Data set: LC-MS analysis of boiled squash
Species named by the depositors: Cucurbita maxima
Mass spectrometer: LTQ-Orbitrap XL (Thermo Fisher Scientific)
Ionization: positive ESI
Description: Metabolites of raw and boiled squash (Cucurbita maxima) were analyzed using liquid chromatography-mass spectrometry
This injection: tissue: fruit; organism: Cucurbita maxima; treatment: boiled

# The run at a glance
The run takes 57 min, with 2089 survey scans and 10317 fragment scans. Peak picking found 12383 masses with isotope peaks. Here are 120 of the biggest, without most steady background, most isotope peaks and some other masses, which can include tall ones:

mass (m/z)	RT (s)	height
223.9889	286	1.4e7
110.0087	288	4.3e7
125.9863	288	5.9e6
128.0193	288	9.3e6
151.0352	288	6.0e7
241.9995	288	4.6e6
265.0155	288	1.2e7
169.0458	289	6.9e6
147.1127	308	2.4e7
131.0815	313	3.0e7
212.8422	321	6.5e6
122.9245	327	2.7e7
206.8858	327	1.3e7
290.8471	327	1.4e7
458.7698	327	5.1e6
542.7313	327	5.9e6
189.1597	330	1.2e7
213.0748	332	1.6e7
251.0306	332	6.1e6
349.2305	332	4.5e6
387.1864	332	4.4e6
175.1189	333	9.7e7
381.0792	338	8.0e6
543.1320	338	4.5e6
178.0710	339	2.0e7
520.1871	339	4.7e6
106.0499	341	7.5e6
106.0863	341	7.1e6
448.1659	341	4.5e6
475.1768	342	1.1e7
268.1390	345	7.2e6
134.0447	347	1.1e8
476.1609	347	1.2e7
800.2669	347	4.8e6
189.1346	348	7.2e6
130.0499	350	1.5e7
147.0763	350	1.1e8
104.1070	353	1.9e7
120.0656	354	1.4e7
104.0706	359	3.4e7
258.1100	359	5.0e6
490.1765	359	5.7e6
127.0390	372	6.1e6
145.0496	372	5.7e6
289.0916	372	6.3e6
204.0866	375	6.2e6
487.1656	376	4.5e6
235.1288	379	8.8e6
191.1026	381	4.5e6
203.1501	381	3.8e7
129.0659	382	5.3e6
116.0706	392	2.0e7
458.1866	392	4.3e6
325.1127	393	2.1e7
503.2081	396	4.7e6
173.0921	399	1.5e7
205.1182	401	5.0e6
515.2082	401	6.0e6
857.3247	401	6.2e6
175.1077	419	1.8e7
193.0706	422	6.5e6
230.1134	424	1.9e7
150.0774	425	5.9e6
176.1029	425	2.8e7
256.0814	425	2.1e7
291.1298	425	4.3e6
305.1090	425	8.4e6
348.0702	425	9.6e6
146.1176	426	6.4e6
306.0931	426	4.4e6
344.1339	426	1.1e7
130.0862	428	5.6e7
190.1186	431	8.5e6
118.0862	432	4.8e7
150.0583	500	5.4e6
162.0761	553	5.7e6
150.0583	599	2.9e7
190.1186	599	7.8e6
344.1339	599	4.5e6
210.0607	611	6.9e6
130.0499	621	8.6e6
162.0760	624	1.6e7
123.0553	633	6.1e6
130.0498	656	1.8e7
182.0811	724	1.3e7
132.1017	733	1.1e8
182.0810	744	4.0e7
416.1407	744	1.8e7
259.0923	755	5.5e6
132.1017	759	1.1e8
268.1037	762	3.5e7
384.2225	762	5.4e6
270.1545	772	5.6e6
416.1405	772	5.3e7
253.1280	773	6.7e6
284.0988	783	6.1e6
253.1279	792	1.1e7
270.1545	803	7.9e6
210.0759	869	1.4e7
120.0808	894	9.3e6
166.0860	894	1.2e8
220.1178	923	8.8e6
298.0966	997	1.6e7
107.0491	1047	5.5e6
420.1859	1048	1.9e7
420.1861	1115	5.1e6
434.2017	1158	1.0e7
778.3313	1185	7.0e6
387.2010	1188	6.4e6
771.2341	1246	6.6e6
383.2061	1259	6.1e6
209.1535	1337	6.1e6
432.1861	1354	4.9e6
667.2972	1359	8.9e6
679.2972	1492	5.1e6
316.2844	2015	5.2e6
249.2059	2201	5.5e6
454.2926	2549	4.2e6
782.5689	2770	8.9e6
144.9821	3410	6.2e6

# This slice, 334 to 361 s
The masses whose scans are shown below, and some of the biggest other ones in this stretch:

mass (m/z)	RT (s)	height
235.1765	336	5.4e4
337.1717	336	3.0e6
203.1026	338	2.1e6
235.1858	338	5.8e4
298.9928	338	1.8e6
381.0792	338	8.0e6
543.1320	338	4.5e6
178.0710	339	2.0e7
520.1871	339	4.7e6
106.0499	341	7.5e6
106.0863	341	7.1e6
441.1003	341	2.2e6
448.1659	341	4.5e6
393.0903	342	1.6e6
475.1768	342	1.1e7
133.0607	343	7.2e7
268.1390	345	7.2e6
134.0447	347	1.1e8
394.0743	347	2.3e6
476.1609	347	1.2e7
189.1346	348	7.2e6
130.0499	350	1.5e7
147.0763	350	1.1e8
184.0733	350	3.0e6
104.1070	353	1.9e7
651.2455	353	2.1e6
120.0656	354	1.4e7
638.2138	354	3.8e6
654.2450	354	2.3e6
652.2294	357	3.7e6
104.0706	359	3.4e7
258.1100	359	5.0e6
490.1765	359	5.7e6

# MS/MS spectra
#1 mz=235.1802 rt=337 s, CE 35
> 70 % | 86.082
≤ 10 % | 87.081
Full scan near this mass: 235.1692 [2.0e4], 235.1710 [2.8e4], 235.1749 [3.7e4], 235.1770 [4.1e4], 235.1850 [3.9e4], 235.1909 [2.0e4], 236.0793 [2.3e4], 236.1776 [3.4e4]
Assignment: Ion formula probably C14H23N2O+. Some main peaks are unassigned, so the spectrum may be mixed.

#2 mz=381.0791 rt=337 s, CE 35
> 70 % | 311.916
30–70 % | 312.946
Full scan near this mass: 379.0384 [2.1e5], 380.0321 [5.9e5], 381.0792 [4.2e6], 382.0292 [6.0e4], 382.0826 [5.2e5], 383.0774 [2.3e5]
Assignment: Reads as inorganic or metal-containing ion. This scan alone may not settle the call.

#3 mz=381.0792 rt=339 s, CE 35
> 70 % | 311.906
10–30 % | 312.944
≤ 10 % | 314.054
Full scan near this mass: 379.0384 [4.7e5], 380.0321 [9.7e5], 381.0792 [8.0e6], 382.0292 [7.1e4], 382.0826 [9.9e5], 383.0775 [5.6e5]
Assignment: Reads as inorganic or metal-containing ion. This scan alone may not settle the call.

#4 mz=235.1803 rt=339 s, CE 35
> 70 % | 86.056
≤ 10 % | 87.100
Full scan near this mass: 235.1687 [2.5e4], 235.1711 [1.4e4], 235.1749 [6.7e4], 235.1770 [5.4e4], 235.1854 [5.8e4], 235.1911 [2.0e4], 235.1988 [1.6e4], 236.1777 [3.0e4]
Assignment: Ion formula probably C14H23N2O+. Some main peaks are unassigned, so the spectrum may be mixed.

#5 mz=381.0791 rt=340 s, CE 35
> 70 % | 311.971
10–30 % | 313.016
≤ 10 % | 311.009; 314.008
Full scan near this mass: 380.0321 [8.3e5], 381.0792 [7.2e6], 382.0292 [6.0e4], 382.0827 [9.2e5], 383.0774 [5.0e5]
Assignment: Reads as inorganic or metal-containing ion. This scan alone may not settle the call.

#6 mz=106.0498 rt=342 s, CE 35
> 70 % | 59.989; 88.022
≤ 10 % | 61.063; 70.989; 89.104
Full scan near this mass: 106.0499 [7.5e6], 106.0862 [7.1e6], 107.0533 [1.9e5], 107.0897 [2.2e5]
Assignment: Ion formula probably C3H8NO3+. Some main peaks are unassigned, so the spectrum may be mixed. The spectrum may be mixed.

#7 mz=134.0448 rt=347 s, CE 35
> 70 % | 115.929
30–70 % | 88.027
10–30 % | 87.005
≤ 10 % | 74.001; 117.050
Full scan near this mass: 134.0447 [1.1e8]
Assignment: The ion is C4H8NO4+. This scan alone may not settle the call. Some main peaks are unassigned, so the spectrum may be mixed.

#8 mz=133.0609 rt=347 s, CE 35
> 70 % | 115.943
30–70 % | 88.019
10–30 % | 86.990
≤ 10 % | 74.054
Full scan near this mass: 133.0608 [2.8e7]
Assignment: Ion formula probably C4H9N2O3+. This scan alone may not settle the call. Some main peaks are unassigned, so the spectrum may be mixed.

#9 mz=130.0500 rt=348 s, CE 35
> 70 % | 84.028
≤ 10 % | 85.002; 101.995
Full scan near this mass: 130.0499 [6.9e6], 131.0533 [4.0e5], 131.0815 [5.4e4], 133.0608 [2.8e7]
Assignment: Ion formula probably C5H8NO3+. This scan alone may not settle the call. Some main peaks are unassigned, so the spectrum may be mixed.

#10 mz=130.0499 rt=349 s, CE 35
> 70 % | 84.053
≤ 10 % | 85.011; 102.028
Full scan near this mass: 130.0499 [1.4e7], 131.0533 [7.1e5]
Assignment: Ion formula probably C5H8NO3+. Some main peaks are unassigned, so the spectrum may be mixed.

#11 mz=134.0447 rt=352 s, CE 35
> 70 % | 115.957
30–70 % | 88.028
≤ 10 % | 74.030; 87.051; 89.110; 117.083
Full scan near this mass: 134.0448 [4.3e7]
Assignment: Ion formula probably C4H8NO4+. This scan alone may not settle the call. Some main peaks are unassigned, so the spectrum may be mixed.

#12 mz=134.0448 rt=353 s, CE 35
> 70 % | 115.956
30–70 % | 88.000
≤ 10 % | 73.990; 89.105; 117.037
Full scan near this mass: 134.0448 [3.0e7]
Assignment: Ion formula probably C4H8NO4+. This scan alone may not settle the call. Some main peaks are unassigned, so the spectrum may be mixed.

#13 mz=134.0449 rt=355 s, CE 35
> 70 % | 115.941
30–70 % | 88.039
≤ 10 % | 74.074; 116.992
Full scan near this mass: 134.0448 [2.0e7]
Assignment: Ion formula probably C4H8NO4+. Some main peaks are unassigned, so the spectrum may be mixed.

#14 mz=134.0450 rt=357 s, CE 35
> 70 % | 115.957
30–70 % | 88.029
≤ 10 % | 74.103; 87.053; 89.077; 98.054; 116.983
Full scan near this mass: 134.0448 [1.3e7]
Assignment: Ion formula probably C4H8NO4+. This scan alone may not settle the call. Some main peaks are unassigned, so the spectrum may be mixed.

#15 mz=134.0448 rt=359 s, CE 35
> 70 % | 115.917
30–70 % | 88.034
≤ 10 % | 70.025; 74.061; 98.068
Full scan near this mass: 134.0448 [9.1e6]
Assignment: Ion formula probably C4H8NO4+. This scan alone may not settle the call. Some main peaks are unassigned, so the spectrum may be mixed.

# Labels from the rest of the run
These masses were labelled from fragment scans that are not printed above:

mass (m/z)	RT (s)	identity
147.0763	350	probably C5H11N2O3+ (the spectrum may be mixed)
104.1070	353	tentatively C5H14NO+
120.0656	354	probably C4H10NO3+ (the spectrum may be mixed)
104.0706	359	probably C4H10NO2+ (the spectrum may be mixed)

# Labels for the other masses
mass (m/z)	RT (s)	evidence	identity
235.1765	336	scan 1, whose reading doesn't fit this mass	unknown
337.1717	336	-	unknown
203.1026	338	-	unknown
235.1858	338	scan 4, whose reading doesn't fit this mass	unknown
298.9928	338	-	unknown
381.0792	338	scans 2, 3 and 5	probably an inorganic or metal-containing ion
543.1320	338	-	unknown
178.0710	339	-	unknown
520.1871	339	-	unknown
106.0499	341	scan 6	tentatively C3H8NO3+ (the spectrum may be mixed)
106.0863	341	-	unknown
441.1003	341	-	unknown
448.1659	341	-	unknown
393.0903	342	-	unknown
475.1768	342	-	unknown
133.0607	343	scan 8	tentatively C4H9N2O3+ (the spectrum may be mixed)
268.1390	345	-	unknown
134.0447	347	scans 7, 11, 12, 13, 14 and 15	probably C4H8NO4+ (the spectrum may be mixed)
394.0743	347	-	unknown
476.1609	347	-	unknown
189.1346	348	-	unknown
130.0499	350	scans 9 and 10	tentatively C5H8NO3+ (the spectrum may be mixed)
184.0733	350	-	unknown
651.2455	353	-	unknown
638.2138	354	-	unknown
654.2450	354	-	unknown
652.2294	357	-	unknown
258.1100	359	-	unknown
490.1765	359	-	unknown